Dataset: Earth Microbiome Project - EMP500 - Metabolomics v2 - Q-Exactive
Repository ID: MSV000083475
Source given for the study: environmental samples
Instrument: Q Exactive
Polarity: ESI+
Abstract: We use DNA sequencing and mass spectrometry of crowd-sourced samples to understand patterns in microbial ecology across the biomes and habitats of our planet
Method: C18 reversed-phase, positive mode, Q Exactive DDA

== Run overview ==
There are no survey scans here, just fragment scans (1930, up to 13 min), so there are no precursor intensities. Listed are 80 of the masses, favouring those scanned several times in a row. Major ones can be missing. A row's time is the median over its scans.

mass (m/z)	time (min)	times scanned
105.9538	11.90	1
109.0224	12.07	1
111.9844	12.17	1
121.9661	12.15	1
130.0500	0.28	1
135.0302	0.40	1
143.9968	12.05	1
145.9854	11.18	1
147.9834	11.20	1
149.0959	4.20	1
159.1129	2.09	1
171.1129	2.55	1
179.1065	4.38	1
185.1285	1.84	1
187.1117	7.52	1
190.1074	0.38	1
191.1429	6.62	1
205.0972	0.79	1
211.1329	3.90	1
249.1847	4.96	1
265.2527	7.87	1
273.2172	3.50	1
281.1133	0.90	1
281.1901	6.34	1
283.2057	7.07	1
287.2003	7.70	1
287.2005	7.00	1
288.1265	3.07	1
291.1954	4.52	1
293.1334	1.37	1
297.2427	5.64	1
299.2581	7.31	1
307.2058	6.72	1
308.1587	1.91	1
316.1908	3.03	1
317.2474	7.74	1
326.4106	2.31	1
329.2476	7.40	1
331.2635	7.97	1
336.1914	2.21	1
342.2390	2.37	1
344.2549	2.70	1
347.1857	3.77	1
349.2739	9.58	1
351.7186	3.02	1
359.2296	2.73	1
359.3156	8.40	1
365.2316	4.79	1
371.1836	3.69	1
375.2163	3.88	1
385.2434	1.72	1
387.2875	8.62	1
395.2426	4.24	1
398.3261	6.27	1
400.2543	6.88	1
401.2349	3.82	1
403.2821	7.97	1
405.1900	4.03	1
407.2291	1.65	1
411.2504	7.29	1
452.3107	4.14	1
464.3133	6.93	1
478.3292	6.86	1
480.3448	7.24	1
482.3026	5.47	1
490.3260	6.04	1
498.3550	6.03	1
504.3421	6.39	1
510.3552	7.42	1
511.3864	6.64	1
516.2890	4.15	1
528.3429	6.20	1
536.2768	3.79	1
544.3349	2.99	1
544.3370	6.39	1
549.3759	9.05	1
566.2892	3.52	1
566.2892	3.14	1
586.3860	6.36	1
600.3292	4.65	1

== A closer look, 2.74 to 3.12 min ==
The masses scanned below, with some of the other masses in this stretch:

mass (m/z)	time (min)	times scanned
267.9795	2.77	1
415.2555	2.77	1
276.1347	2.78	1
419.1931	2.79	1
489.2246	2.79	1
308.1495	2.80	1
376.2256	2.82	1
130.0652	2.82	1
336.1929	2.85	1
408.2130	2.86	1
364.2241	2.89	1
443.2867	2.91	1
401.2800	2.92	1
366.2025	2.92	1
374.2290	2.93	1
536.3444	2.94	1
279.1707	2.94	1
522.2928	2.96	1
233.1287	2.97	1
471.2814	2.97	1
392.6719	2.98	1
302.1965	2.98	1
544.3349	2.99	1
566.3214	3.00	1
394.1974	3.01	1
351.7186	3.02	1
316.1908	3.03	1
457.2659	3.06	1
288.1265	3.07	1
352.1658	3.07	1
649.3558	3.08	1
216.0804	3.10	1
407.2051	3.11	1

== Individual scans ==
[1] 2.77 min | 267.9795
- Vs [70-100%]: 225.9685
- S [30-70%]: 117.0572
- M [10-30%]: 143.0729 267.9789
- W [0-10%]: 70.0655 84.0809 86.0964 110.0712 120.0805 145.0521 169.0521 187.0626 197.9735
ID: Losses from the precursor: C2H2O to 225.9685.

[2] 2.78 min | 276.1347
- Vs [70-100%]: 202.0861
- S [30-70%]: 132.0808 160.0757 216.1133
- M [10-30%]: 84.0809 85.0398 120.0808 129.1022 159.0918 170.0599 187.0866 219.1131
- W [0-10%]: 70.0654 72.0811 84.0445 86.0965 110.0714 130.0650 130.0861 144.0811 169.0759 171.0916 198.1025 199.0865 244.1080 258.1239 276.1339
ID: Ion C14H18N3O3+, likely [M+H]+ of C14H17N3O3; structure open. Estimated probability 0.80.
Annotated peaks:
- 70.0654: C4H8N+
- 84.0809: C5H10N+
- 85.0398: C3H5N2O+
- 86.0965: C5H12N+
- 110.0714: C5H8N3+
- 120.0808: C8H10N+
- 129.1022: C6H13N2O+
- 130.0650: C9H8N+
- 132.0808: C9H10N+
- 159.0918: C10H11N2+
- 160.0757: C10H10NO+
- 170.0599: C11H8NO+
- 171.0916: C11H11N2+
- 187.0866: C11H11N2O+
- 202.0861: C12H12NO2+
- 216.1133: C12H14N3O+
- 219.1131: C12H15N2O2+
- 244.1080: C13H14N3O2+
- 258.1239: C14H16N3O2+
- 276.1339: C14H18N3O3+ (precursor)
Ranked candidates for C14H17N3O3 [M+H]+:
- tryptophylalanine, CC(NC(=O)C(N)Cc1c[nH]c2ccccc12)C(=O)O: 0.06
- COC(=O)C(Cc1c[nH]c2ccccc12)NC(=O)CN (in silico): 0.04
- none of these: 0.90

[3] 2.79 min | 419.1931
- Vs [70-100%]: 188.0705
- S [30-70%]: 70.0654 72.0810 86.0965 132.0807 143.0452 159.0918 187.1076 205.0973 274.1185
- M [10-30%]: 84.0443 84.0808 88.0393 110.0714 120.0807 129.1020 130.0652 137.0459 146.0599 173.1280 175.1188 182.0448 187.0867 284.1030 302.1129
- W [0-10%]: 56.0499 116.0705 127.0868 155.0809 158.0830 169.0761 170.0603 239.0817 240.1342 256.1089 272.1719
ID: [M+H]+ of C20H26N4O6; a weak lead is CC(C)C(NC(=O)C(Cc1c[nH]c2ccccc12)NC(=O)C(N)CC(=O)O)C(=O)O or something close to it. Estimated probability 0.56. Likely class: Polypeptides.
Annotated peaks:
- 56.0499: C3H6N+
- 70.0654: C4H8N+
- 72.0810: C4H10N+
- 84.0443: C4H6NO+
- 84.0808: C5H10N+
- 86.0965: C5H12N+
- 88.0393: C3H6NO2+
- 110.0714: C5H8N3+
- 116.0705: C5H10NO2+
- 120.0807: C8H10N+
- 127.0868: C6H11N2O+
- 129.1020: C6H13N2O+
- 130.0652: C9H8N+
- 132.0807: C9H10N+
- 137.0459: C5H5N4O+
- 143.0452: C5H7N2O3+
- 146.0599: C9H8NO+
- 155.0809: C7H11N2O2+
- 159.0918: C10H11N2+
- 169.0761: C11H9N2+
- 170.0603: C11H8NO+
- 173.1280: C8H17N2O2+
- 175.1188: C6H15N4O2+
- 182.0448: C8H8NO4+
- 187.0867: C11H11N2O+
- 187.1076: C8H15N2O3+
- 188.0705: C11H10NO2+
- 205.0973: C11H13N2O2+
- 239.0817: C14H11N2O2+
- 240.1342: C11H18N3O3+
- 256.1089: C14H14N3O2+
- 274.1185: C14H16N3O3+
- 284.1030: C15H14N3O3+
- 302.1129: C15H16N3O4+

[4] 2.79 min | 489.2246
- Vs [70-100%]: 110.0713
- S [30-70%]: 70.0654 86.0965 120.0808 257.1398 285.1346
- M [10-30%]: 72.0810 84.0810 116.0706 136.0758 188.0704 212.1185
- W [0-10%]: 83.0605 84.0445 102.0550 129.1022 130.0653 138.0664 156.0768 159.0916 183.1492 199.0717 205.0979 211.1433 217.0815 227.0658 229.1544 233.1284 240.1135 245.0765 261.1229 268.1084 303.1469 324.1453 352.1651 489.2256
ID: Ion C26H29N6O4+, likely [M+H]+ of C26H28N6O4; structure open. Estimated probability 0.80.
Annotated peaks:
- 70.0654: C4H8N+
- 72.0810: C4H10N+
- 83.0605: C4H7N2+
- 84.0445: C4H6NO+
- 84.0810: C5H10N+
- 86.0965: C5H12N+
- 110.0713: C5H8N3+
- 116.0706: C5H10NO2+
- 120.0808: C8H10N+
- 129.1022: C6H13N2O+
- 130.0653: C9H8N+
- 136.0758: C8H10NO+
- 138.0664: C6H8N3O+
- 159.0916: C10H11N2+
- 183.1492: C10H19N2O+
- 188.0704: C11H10NO2+
- 205.0979: C11H13N2O2+
- 211.1433: C11H19N2O2+
- 212.1185: C13H14N3+
- 233.1284: C13H17N2O2+
- 257.1398: C14H17N4O+
- 261.1229: C14H17N2O3+
- 285.1346: C15H17N4O2+
- 352.1651: C20H22N3O3+
- 489.2256: C26H29N6O4+ (precursor)
Ranked candidates for C26H28N6O4 [M+H]+:
- NC(Cc1cnc[nH]1)C(=O)NC(Cc1ccccc1)C(=O)NC(Cc1c[nH]c2ccccc12)C(=O)O: 0.37
- NC(Cc1ccccc1)C(=O)NC(Cc1cnc[nH]1)C(=O)NC(Cc1c[nH]c2ccccc12)C(=O)O: 0.24
- NC(Cc1c[nH]c2ccccc12)C(=O)NC(Cc1cnc[nH]1)C(=O)NC(Cc1ccccc1)C(=O)O: 0.03
- NC(Cc1ccccc1)C(=O)NC(Cc1c[nH]c2ccccc12)C(=O)NC(Cc1cnc[nH]1)C(=O)O: 0.03
- none of these: 0.33

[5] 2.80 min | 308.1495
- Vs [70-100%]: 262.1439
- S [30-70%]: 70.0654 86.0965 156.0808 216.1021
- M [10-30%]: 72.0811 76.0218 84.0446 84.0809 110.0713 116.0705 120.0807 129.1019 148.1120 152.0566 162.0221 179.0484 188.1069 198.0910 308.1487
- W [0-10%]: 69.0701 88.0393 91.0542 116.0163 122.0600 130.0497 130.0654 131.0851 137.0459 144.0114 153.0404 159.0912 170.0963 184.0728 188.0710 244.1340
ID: Ion C16H22NO5+, likely [M+H]+ of C16H21NO5; structure open. Estimated probability 0.85.
Annotated peaks:
- 69.0701: C5H9+
- 70.0654: C4H8N+
- 72.0811: C4H10N+
- 84.0446: C4H6NO+
- 84.0809: C5H10N+
- 86.0965: C5H12N+
- 91.0542: C7H7+
- 116.0705: C5H10NO2+
- 120.0807: C8H10N+
- 130.0497: C5H8NO3+
- 130.0654: C9H8N+
- 148.1120: C10H14N+
- 156.0808: C11H10N+
- 170.0963: C12H12N+
- 179.0484: C13H7O+
- 188.0710: C11H10NO2+
- 188.1069: C12H14NO+
- 198.0910: C13H12NO+
- 216.1021: C13H14NO2+
- 262.1439: C15H20NO3+
- 308.1487: C16H22NO5+ (precursor)

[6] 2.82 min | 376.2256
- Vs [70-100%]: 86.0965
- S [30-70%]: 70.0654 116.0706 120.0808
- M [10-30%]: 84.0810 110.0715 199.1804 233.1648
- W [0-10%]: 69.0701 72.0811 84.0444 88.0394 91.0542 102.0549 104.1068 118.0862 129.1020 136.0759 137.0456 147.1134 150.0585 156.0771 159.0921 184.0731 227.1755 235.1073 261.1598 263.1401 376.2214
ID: Fragments with one fitting formula: 136.0759 C8H10NO+, 129.1020 C6H13N2O+, 120.0808 C8H10N+, 116.0706 C5H10NO2+, 110.0715 C5H8N3+, 86.0965 C5H12N+, 84.0810 C5H10N+, 72.0811 C4H10N+, 70.0654 C4H8N+. Commonly read as 120.0808 (phenylalanine immonium), 70.0654 (proline immonium), though other structures fit.

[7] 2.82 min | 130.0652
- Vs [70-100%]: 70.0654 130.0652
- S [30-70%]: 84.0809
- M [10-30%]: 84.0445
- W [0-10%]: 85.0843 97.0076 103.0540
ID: The ion is C9H8N+.

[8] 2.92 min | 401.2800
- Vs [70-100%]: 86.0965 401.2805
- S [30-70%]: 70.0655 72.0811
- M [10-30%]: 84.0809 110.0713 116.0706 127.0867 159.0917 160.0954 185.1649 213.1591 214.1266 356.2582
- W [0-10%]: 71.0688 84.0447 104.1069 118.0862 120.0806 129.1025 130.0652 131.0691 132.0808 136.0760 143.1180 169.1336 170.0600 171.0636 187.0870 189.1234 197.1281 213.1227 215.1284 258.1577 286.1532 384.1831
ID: Formula candidates: C24H37N2O3+, score 0.73. The first would be C24H36N2O3 as [M+H]+. Assuming C24H37N2O3+: assigned ions: 356.2582 C23H34NO2+, 213.1591 C11H21N2O2+, 213.1227 C10H17N2O3+, 197.1281 C10H17N2O2+, 189.1234 C8H17N2O3+, 187.0870 C11H11N2O+, 185.1649 C10H21N2O+, 170.0600 C11H8NO+, 169.1336 C9H17N2O+, 159.0917 C10H11N2+, 143.1180 C7H15N2O+, 136.0760 C8H10NO+, 132.0808 C9H10N+, 130.0652 C9H8N+, 129.1025 C6H13N2O+, 127.0867 C6H11N2O+, 120.0806 C8H10N+, 118.0862 C5H12NO2+, 116.0706 C5H10NO2+, 104.1069 C5H14NO+, 86.0965 C5H12N+, 84.0809 C5H10N+, 84.0447 C4H6NO+, 72.0811 C4H10N+, 70.0655 C4H8N+. Losses from the precursor: CH3NO to 356.2582.

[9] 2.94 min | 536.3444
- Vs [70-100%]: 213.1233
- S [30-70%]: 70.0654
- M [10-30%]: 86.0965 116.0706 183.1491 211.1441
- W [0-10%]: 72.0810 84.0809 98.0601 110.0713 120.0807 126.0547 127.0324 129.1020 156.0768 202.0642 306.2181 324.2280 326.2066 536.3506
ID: Fragments with one fitting formula: 116.0706 C5H10NO2+, 86.0965 C5H12N+, 70.0654 C4H8N+. Commonly read as 70.0654 (proline immonium), though other structures fit.

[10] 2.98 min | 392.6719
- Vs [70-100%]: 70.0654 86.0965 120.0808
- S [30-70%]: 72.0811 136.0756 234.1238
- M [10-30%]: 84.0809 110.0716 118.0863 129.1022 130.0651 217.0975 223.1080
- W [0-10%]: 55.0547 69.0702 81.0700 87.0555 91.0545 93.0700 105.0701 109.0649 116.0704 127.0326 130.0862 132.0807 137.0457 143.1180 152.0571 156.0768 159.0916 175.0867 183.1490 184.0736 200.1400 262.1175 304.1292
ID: Fragments with one fitting formula: 159.0916 C10H11N2+, 156.0768 C6H10N3O2+, 143.1180 C7H15N2O+, 137.0457 C5H5N4O+, 136.0756 C8H10NO+, 130.0651 C9H8N+, 129.1022 C6H13N2O+, 120.0808 C8H10N+, 118.0863 C5H12NO2+, 116.0704 C5H10NO2+, 110.0716 C5H8N3+, 91.0545 C7H7+, 86.0965 C5H12N+, 84.0809 C5H10N+, 72.0811 C4H10N+, 70.0654 C4H8N+, 55.0547 C4H7+. Commonly read as 136.0756 (tyrosine immonium), 120.0808 (phenylalanine immonium), 84.0809 (lysine or pipecolate immonium), though other structures fit.

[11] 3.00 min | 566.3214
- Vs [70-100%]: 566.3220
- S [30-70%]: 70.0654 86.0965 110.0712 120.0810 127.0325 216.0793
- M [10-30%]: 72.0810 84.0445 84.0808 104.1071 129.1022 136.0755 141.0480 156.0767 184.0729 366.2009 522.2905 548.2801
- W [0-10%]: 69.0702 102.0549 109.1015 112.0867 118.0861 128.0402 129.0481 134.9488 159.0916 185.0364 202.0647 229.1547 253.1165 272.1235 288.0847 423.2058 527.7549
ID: Fragments with one fitting formula: 159.0916 C10H11N2+, 156.0767 C6H10N3O2+, 136.0755 C8H10NO+, 129.1022 C6H13N2O+, 120.0810 C8H10N+, 118.0861 C5H12NO2+, 112.0867 C5H10N3+, 110.0712 C5H8N3+, 109.1015 C8H13+, 104.1071 C5H14NO+, 102.0549 C4H8NO2+, 86.0965 C5H12N+, 84.0808 C5H10N+, 84.0445 C4H6NO+, 72.0810 C4H10N+, 70.0654 C4H8N+, 69.0702 C5H9+. Commonly read as 136.0755 (tyrosine immonium), 120.0810 (phenylalanine immonium), 110.0712 (histidine immonium), though other structures fit.

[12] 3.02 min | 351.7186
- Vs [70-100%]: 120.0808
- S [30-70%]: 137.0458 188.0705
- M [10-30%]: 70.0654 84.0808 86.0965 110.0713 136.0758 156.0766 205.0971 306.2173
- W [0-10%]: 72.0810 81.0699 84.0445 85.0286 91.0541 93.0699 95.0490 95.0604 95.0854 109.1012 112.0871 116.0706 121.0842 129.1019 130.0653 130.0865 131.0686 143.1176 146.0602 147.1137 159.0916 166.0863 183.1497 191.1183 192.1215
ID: Fragments with one fitting formula: 143.1176 C7H15N2O+, 137.0458 C5H5N4O+, 136.0758 C8H10NO+, 130.0653 C9H8N+, 129.1019 C6H13N2O+, 120.0808 C8H10N+, 110.0713 C5H8N3+, 109.1012 C8H13+, 86.0965 C5H12N+, 84.0808 C5H10N+, 72.0810 C4H10N+, 70.0654 C4H8N+. Commonly read as 120.0808 (phenylalanine immonium), 110.0713 (histidine immonium), 86.0965 (leucine or isoleucine immonium), though other structures fit.

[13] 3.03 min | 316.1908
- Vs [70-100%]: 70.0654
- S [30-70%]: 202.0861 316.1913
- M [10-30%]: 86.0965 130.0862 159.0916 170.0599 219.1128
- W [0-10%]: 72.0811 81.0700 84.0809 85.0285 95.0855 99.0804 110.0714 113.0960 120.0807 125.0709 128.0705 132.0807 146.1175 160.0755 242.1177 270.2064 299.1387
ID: Ion C19H26NO3+, likely [M+H]+ of C19H25NO3; structure open. Estimated probability 0.71.
Annotated peaks:
- 70.0654: C4H8N+
- 86.0965: C5H12N+
- 95.0855: C7H11+
- 99.0804: C6H11O+
- 113.0960: C7H13O+
- 128.0705: C6H10NO2+
- 130.0862: C6H12NO2+
- 132.0807: C9H10N+
- 160.0755: C10H10NO+
- 170.0599: C11H8NO+
- 202.0861: C12H12NO2+
- 242.1177: C15H16NO2+
- 316.1913: C19H26NO3+ (precursor)

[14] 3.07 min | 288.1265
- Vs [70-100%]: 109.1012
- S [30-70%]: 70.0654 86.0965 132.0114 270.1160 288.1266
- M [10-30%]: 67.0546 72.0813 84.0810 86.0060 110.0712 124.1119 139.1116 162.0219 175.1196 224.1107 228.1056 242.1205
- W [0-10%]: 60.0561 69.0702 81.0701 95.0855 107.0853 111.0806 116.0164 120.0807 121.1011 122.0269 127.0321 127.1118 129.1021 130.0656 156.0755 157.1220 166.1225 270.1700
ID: The ion is C13H22NO4S+. Estimated probability 0.99.
Annotated peaks:
- 67.0546: C5H7+
- 69.0702: C5H9+
- 70.0654: C4H8N+
- 72.0813: C4H10N+
- 81.0701: C6H9+
- 84.0810: C5H10N+
- 86.0060: C3H4NS+
- 86.0965: C5H12N+
- 95.0855: C7H11+
- 107.0853: C8H11+
- 109.1012: C8H13+
- 111.0806: C7H11O+
- 116.0164: C4H6NOS+
- 120.0807: C8H10N+
- 121.1011: C9H13+
- 122.0269: C3H8NO2S+
- 124.1119: C8H14N+
- 127.1118: C8H15O+
- 130.0656: C9H8N+
- 132.0114: C4H6NO2S+
- 139.1116: C9H15O+
- 157.1220: C9H17O2+
- 162.0219: C5H8NO3S+
- 166.1225: C10H16NO+
- 224.1107: C12H18NOS+
- 228.1056: C11H18NO2S+
- 242.1205: C12H20NO2S+
- 270.1160: C13H20NO3S+
- 288.1266: C13H22NO4S+ (precursor)

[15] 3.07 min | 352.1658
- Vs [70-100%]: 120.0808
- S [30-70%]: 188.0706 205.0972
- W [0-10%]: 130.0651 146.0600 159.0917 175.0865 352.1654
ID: Neutral formula C20H21N3O3 ([M+H]+); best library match H-phe-trp-oh, SMILES c1cccc(CC(N)C(=O)NC(Cc2c[nH]c3ccccc23)C(=O)O)c1. Belongs to Organic acids and derivatives > Carboxylic acids and derivatives.
Annotated peaks:
- 120.0808: C8H10N+ phenylalanine immonium
- 130.0651: C9H8N+ indolylmethyl (quinolinium)
- 146.0600: C9H8NO+
- 159.0917: C10H11N2+ tryptophan immonium
- 175.0865: C10H11N2O+
- 188.0706: C11H10NO2+
- 205.0972: C11H13N2O2+
- 352.1654: C20H22N3O3+ (precursor)

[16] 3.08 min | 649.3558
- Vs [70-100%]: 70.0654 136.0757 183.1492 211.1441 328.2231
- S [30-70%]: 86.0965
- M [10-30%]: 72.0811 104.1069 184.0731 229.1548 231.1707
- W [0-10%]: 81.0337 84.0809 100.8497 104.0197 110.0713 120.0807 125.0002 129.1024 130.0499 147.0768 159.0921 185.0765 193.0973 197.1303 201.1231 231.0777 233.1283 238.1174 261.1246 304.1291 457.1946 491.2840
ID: Ion C31H49N6O9+, likely [M+H]+ of C31H48N6O9; structure open. Estimated probability 0.80.
Annotated peaks:
- 70.0654: C4H8N+
- 72.0811: C4H10N+
- 84.0809: C5H10N+
- 86.0965: C5H12N+
- 104.1069: C5H14NO+
- 120.0807: C8H10N+
- 129.1024: C6H13N2O+
- 136.0757: C8H10NO+
- 159.0921: C10H11N2+
- 183.1492: C10H19N2O+
- 193.0973: C10H13N2O2+
- 211.1441: C11H19N2O2+
- 229.1548: C11H21N2O3+
- 231.1707: C11H23N2O3+
- 233.1283: C13H17N2O2+
- 304.1291: C15H18N3O4+
- 328.2231: C16H30N3O4+

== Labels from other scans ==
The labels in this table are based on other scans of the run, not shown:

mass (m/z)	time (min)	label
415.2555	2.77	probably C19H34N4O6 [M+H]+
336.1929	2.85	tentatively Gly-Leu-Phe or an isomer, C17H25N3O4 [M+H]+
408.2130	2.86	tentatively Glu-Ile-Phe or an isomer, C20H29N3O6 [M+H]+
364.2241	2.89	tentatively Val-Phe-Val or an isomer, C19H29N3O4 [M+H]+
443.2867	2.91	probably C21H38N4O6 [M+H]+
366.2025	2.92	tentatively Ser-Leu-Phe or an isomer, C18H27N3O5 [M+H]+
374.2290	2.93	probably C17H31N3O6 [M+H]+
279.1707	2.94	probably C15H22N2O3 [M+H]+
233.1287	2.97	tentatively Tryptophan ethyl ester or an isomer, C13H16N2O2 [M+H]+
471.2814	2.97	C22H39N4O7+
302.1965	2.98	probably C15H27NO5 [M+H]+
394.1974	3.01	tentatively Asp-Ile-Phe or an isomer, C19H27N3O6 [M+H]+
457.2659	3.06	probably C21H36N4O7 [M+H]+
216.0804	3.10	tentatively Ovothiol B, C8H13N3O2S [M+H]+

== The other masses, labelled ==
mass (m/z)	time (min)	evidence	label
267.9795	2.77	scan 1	unknown
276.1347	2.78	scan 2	probably C14H17N3O3 [M+H]+
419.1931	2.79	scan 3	tentatively CC(C)C(NC(=O)C(Cc1c[nH]c2ccccc12)NC(=O)C(N)CC(=O)O)C(=O)O or an isomer, C20H26N4O6 [M+H]+
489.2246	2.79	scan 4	probably C26H28N6O4 [M+H]+
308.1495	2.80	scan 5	probably C16H21NO5 [M+H]+
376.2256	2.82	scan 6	unknown
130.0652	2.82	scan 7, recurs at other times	probably C9H8N+ (perhaps background, or a peak's tail)
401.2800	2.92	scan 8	unknown
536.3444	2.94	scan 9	unknown
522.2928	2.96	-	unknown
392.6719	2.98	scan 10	unknown
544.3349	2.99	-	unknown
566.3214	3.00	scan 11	unknown
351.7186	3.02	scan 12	unknown
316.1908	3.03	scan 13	probably C19H25NO3 [M+H]+
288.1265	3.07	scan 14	C13H22NO4S+
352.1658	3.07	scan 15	putatively H-phe-trp-oh, C20H21N3O3 [M+H]+
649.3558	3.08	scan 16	probably C31H48N6O9 [M+H]+
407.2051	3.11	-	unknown